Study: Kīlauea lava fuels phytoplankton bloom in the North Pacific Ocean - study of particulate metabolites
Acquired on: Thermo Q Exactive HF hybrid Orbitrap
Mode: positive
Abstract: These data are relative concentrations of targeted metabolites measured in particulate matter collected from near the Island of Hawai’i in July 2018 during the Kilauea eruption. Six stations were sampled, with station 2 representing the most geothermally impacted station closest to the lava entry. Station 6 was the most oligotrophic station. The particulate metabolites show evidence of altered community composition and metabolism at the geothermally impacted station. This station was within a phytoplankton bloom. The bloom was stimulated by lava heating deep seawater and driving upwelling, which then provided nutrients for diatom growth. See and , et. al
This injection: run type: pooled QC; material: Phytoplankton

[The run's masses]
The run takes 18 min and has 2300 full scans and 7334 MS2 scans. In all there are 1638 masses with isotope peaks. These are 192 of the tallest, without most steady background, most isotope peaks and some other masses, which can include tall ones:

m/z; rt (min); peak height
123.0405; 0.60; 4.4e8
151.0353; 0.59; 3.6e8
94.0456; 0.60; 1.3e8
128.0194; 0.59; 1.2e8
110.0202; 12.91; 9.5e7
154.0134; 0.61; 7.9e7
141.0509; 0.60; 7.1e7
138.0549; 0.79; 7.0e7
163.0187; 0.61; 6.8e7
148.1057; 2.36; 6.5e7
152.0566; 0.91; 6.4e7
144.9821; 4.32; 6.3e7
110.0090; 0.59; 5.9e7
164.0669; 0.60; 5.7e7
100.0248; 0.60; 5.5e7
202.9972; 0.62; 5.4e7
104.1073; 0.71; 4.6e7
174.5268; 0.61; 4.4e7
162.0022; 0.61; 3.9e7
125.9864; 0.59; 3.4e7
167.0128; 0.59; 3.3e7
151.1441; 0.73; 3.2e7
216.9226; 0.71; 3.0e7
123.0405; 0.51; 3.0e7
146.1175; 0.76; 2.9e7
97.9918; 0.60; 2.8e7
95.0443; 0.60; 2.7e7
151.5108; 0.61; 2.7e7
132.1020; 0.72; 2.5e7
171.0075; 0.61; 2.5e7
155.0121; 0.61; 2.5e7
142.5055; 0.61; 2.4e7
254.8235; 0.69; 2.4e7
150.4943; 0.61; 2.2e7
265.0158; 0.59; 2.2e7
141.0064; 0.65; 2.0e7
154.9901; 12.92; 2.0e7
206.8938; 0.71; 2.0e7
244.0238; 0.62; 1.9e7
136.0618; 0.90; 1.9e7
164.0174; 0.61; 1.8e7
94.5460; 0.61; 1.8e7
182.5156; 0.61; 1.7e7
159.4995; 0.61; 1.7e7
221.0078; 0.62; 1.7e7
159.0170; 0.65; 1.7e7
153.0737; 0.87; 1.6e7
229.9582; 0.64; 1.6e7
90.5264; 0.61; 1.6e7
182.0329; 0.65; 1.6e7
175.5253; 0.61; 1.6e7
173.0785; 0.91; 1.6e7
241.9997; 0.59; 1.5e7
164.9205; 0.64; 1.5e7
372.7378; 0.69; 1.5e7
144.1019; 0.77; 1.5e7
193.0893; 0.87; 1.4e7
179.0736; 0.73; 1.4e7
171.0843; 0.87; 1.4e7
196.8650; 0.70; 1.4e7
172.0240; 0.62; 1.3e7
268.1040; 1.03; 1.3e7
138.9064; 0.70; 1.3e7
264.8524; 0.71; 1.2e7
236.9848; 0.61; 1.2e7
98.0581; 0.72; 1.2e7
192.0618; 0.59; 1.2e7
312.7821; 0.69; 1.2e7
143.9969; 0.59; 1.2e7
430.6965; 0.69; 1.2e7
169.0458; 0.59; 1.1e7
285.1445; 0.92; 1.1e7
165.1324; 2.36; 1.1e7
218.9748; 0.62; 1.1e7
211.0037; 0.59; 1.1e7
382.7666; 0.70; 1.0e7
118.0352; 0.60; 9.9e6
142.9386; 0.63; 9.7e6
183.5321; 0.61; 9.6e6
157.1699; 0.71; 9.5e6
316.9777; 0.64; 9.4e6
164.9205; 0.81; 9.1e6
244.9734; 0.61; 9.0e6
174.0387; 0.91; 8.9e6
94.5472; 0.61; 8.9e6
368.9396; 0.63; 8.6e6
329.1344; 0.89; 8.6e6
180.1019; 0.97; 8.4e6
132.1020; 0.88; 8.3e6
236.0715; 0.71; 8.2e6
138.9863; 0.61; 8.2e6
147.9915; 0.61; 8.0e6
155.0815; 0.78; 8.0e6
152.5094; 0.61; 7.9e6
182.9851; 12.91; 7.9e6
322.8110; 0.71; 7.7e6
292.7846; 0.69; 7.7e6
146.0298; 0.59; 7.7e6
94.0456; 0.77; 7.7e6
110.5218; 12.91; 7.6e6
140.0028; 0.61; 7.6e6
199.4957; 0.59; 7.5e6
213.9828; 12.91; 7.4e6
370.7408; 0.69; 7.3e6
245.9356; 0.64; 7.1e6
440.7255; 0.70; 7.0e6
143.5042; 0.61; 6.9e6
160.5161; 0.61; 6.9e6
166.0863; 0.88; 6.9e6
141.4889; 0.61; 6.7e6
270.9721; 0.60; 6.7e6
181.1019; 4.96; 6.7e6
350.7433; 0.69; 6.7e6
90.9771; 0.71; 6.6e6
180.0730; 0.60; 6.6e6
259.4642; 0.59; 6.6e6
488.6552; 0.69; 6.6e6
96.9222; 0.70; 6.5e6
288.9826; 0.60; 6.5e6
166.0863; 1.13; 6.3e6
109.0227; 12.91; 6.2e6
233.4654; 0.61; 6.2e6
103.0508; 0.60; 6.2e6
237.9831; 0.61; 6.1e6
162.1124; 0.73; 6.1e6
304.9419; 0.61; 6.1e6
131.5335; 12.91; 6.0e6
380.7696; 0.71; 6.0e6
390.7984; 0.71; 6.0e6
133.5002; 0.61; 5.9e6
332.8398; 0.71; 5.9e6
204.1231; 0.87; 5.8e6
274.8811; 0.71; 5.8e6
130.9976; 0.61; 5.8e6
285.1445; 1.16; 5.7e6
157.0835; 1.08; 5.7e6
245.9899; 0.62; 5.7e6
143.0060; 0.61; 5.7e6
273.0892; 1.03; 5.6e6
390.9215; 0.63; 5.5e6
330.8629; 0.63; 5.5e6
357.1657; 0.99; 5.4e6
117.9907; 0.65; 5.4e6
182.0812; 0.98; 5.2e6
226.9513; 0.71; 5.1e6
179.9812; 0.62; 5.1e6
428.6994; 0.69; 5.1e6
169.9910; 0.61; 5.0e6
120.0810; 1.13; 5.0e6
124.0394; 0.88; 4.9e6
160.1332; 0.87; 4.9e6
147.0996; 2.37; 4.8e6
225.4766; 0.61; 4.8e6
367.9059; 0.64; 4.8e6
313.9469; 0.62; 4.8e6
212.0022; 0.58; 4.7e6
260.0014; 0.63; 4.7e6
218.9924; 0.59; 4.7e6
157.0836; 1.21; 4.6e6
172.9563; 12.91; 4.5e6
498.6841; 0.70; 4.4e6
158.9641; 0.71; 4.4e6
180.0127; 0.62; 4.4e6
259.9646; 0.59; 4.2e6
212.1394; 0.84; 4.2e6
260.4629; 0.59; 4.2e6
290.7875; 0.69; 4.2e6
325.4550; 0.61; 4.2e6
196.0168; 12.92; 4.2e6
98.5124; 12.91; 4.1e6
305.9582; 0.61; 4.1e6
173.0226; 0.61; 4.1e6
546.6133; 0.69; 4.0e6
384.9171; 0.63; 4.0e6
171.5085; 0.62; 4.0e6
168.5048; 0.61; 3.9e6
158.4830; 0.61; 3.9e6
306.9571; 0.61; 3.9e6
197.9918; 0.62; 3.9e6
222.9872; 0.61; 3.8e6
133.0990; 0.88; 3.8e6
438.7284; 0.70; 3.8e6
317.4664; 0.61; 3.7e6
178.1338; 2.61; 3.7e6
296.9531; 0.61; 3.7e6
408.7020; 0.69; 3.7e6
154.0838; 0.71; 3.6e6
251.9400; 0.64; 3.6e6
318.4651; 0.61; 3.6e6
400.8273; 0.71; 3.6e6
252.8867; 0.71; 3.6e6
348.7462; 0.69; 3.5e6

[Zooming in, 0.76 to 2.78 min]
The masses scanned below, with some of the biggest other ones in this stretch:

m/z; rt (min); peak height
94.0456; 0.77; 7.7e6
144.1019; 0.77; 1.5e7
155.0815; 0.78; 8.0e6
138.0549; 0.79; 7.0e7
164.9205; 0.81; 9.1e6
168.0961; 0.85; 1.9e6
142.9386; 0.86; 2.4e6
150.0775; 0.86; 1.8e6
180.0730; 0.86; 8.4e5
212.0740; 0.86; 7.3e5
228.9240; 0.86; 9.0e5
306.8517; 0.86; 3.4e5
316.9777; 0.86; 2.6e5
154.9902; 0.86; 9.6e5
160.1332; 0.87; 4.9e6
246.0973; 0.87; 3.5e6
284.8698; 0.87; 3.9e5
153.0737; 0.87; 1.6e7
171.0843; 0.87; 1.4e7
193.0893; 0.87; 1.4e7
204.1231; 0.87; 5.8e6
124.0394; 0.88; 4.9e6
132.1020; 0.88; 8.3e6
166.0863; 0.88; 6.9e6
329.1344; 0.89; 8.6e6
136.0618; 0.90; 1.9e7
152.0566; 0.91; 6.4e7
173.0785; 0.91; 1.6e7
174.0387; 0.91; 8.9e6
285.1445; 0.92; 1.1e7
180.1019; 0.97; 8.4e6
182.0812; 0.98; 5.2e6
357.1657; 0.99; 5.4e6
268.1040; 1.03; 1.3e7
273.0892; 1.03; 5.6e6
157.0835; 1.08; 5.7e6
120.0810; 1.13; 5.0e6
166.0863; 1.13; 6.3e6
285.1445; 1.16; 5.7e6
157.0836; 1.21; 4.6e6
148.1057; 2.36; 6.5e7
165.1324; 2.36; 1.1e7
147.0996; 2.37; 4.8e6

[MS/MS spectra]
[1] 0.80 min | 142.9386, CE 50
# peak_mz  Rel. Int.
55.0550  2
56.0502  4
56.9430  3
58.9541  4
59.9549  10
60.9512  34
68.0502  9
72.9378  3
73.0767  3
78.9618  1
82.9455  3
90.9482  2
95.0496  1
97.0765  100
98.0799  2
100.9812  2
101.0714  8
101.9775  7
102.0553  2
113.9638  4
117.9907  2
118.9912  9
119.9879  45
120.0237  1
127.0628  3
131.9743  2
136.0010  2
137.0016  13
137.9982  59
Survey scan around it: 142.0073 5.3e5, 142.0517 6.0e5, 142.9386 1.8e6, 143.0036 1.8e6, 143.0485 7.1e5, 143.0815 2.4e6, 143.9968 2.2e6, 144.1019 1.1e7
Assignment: Likely inorganic or metal-containing ion. This scan alone may not settle the call. Confidence 0.78. The spectrum may be mixed.

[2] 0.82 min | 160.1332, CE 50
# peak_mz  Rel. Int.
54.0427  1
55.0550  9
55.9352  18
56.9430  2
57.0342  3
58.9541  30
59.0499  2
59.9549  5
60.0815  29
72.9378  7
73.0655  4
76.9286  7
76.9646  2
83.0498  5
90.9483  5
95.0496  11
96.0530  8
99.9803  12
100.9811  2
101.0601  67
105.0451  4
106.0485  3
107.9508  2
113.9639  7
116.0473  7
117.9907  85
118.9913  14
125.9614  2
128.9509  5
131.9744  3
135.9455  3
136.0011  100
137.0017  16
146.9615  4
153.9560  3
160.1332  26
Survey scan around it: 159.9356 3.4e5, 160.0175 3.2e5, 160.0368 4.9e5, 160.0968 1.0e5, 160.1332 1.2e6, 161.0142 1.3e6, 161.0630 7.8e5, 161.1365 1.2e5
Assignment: Ion formula probably C8H18NO2+. Some main peaks are unassigned, so the spectrum may be mixed. The spectrum may be mixed.

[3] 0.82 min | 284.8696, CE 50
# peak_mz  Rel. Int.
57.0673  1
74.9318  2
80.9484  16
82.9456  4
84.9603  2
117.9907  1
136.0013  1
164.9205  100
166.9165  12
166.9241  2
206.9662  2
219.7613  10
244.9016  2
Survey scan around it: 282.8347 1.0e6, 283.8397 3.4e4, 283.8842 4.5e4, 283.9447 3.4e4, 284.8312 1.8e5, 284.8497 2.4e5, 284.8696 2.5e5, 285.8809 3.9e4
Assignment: Likely inorganic or metal-containing ion. Confidence 0.80. The spectrum may be mixed.

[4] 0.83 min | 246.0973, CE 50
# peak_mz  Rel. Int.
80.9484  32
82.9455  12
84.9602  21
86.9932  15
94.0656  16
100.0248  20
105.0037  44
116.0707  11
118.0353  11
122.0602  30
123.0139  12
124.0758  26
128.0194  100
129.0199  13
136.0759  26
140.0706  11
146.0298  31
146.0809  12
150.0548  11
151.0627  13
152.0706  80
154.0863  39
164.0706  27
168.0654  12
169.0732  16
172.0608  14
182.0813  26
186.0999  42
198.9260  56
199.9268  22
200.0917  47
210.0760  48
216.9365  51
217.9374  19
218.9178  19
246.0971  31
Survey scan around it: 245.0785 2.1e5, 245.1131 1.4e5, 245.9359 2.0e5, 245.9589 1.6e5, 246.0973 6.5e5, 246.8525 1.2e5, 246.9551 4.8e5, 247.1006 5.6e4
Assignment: Likely formula C10H15NO6 ([M+H]+, ion C10H16NO6+). Confidence 0.91.
Possible structures for C10H15NO6 [M+H]+ (probability):
- Mycosporine glycine, COC1=C(NCC(=O)O)CC(O)(CO)CC1=O, p=21%
- O=C(O)CCC(C(=O)O)N1CCCC1C(=O)O, p=4%
- something else, p=75%
Peak formulas, by exact mass:
- m/z 94.0656 C6H8N+
- m/z 116.0707 C5H10NO2+
- m/z 122.0602 C7H8NO+
- m/z 124.0758 C7H10NO+
- m/z 128.0194 CH6NO6+
- m/z 136.0759 C8H10NO+
- m/z 140.0706 C7H10NO2+
- m/z 146.0809 C6H12NO3+
- m/z 150.0548 C8H8NO2+
- m/z 151.0627 C8H9NO2+•
- m/z 152.0706 C8H10NO2+
- m/z 154.0863 C8H12NO2+
- m/z 164.0706 C9H10NO2+
- m/z 168.0654 C8H10NO3+
- m/z 169.0732 C8H11NO3+•
- m/z 172.0608 C7H10NO4+
- m/z 182.0813 C9H12NO3+
- m/z 200.0917 C9H14NO4+
- m/z 210.0760 C10H12NO4+
- m/z 246.0971 C10H16NO6+ (precursor)

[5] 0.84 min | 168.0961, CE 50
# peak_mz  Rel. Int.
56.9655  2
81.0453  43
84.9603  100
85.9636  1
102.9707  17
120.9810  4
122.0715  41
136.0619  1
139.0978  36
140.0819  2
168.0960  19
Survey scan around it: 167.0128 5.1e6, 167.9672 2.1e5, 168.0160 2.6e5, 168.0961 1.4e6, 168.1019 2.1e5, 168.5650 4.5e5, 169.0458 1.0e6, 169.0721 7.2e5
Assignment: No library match. No confident formula.

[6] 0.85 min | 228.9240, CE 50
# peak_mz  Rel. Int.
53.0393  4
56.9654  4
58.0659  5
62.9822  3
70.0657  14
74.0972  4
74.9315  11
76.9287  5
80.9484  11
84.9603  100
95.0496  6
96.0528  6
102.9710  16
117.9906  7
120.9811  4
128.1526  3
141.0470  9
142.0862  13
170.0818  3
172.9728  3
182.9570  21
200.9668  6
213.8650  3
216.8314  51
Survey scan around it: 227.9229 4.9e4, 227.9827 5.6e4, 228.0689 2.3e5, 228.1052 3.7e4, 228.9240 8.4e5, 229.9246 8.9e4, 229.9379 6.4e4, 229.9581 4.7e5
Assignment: Likely inorganic or metal-containing ion. Confidence 0.65.

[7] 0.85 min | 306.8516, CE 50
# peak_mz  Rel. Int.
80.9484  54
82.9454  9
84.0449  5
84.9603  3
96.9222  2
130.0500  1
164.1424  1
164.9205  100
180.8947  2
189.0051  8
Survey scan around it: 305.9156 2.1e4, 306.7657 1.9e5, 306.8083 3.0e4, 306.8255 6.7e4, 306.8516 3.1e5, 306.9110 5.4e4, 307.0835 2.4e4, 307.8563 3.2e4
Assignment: Likely inorganic or metal-containing ion. Confidence 0.80. The spectrum may be mixed.

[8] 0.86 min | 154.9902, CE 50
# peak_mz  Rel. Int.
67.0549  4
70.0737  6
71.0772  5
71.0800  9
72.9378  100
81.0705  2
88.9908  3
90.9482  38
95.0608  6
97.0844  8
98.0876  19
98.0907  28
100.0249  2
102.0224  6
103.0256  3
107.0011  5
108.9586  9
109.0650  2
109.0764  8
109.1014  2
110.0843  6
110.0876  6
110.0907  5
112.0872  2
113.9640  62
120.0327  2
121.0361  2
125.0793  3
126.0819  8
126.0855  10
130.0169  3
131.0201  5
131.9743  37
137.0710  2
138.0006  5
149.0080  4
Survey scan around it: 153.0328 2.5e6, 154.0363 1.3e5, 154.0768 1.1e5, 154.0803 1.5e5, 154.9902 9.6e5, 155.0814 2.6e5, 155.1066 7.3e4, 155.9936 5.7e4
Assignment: Likely inorganic or metal-containing ion. This scan alone may not settle the call. Confidence 0.78.

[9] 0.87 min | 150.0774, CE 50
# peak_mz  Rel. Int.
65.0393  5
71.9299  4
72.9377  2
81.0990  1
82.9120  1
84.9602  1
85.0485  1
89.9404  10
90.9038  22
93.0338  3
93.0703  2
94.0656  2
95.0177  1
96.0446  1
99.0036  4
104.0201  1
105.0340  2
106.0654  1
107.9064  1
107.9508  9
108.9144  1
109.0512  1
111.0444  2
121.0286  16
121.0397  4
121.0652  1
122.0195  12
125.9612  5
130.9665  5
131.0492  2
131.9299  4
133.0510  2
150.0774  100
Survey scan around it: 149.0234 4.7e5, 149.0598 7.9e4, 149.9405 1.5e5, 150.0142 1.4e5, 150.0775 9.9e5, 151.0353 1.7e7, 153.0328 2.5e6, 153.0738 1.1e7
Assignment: Ion formula probably C6H8N5+. The call may need more than this one scan.

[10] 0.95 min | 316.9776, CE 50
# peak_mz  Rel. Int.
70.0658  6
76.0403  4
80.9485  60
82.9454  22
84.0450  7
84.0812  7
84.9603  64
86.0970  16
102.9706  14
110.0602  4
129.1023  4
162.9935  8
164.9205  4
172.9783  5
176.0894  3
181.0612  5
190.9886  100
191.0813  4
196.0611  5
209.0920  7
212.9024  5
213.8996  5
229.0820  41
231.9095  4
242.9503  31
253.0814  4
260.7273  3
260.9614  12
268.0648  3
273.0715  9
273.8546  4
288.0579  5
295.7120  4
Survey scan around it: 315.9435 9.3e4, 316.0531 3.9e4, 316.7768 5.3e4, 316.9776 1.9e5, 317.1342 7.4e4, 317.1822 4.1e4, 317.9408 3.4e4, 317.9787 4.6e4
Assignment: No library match. No confident formula.

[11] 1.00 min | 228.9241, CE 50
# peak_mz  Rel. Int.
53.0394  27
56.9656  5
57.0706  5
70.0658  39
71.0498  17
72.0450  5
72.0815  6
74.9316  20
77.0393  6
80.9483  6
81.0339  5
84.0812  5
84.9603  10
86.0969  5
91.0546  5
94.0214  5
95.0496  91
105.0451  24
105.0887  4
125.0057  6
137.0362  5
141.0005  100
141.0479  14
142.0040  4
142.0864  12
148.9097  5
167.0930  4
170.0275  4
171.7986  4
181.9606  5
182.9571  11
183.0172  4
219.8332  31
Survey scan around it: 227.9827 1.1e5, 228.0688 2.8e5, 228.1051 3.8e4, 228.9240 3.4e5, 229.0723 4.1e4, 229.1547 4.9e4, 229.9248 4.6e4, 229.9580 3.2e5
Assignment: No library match. No confident formula.

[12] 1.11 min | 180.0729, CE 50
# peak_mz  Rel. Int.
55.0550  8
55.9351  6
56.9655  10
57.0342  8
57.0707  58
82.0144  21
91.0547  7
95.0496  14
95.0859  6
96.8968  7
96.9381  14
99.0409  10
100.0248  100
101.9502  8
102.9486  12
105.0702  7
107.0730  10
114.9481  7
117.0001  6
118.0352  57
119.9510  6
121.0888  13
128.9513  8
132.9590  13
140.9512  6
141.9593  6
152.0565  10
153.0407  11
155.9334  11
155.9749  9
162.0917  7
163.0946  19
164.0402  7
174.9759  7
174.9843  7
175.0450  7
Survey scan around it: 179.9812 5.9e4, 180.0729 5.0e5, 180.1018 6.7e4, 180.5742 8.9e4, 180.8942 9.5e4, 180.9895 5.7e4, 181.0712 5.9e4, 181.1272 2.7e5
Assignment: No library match. No confident formula.

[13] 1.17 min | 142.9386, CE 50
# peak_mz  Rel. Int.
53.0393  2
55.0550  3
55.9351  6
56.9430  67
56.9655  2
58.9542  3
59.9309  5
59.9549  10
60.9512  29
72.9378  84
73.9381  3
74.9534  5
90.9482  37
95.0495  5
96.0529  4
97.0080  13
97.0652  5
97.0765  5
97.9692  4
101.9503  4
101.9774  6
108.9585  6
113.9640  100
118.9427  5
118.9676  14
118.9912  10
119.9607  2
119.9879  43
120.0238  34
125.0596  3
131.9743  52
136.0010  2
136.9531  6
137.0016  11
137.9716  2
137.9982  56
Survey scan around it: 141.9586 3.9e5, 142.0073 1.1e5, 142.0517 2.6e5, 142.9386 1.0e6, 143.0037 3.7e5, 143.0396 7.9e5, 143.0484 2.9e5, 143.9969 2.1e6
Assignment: Likely inorganic or metal-containing ion. Confidence 0.80. The spectrum may be mixed.

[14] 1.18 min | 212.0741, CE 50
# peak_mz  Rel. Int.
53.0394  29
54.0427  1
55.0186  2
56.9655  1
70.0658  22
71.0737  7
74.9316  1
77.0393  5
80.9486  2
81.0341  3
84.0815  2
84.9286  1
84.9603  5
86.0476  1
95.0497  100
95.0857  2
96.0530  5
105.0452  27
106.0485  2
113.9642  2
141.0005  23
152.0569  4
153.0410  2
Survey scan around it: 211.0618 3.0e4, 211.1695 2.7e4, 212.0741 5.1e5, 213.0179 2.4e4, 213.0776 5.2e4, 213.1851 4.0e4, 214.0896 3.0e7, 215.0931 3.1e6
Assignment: Tentatively 1-(benzenesulfonyl)pyrrolidine, O=S(=O)(c1ccccc1)N1CCCC1 or a related isomer (C10H13NO2S, [M+H]+). Confidence 0.52. Class: Benzene and substituted derivatives.
Possible structures for C10H13NO2S [M+H]+ (probability):
- 1-(benzenesulfonyl)pyrrolidine, O=S(=O)(c1ccccc1)N1CCCC1, p=44%
- something else, p=56%
Peak formulas, by exact mass:
- m/z 53.0394 C4H5+
- m/z 70.0658 C4H8N+
- m/z 77.0393 C6H5+
- m/z 95.0497 C6H7O+
- m/z 141.0005 C6H5O2S+

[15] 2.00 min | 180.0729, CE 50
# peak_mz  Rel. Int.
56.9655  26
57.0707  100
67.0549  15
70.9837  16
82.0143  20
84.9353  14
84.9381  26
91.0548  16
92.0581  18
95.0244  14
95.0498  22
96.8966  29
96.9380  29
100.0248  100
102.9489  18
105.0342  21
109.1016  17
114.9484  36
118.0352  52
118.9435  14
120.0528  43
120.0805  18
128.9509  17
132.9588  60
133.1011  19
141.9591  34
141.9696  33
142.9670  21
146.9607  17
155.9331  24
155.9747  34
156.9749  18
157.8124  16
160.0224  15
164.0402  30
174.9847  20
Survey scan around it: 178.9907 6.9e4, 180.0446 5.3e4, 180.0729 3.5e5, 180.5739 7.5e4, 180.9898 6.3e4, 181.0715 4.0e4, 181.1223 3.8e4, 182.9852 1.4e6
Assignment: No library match. No confident formula. Neutral losses: C2H4O2 to 120.0528.

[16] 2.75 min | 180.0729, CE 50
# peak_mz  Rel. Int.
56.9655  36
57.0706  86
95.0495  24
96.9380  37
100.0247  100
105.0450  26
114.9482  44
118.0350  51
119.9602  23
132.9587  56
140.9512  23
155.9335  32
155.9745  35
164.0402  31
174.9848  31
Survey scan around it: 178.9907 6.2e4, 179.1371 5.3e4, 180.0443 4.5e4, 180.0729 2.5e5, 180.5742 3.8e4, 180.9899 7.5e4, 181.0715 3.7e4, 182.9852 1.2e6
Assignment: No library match. No confident formula.

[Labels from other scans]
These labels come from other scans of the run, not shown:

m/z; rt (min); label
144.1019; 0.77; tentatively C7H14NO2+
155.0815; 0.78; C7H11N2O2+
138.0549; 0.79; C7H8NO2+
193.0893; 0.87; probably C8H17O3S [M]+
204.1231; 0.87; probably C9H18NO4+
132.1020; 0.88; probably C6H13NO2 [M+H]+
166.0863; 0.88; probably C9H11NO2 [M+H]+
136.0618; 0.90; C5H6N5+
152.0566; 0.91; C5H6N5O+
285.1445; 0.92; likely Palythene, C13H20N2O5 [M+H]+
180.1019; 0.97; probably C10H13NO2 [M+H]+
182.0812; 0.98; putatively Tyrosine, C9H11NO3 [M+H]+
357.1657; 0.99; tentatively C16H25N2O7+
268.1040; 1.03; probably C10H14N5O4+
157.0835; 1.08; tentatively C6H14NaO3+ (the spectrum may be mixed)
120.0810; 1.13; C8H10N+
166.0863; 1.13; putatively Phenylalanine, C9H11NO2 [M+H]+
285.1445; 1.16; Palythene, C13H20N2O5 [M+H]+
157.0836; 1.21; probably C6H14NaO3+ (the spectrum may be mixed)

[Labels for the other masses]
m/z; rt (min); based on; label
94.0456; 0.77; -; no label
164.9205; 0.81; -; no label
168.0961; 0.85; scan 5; no label
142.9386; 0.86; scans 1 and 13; probably an inorganic or metal-containing ion
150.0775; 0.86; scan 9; tentatively C6H8N5+
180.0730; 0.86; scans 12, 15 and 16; no label
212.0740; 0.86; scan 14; tentatively 1-(benzenesulfonyl)pyrrolidine or an isomer, C10H13NO2S [M+H]+
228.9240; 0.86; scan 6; probably an inorganic or metal-containing ion
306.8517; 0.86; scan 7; probably an inorganic or metal-containing ion
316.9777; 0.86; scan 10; no label
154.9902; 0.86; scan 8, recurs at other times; probably an inorganic or metal-containing ion (perhaps background, or a peak's tail)
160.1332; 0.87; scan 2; tentatively C8H18NO2+ (the spectrum may be mixed)
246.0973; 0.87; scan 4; probably C10H15NO6 [M+H]+
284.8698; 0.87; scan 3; probably an inorganic or metal-containing ion
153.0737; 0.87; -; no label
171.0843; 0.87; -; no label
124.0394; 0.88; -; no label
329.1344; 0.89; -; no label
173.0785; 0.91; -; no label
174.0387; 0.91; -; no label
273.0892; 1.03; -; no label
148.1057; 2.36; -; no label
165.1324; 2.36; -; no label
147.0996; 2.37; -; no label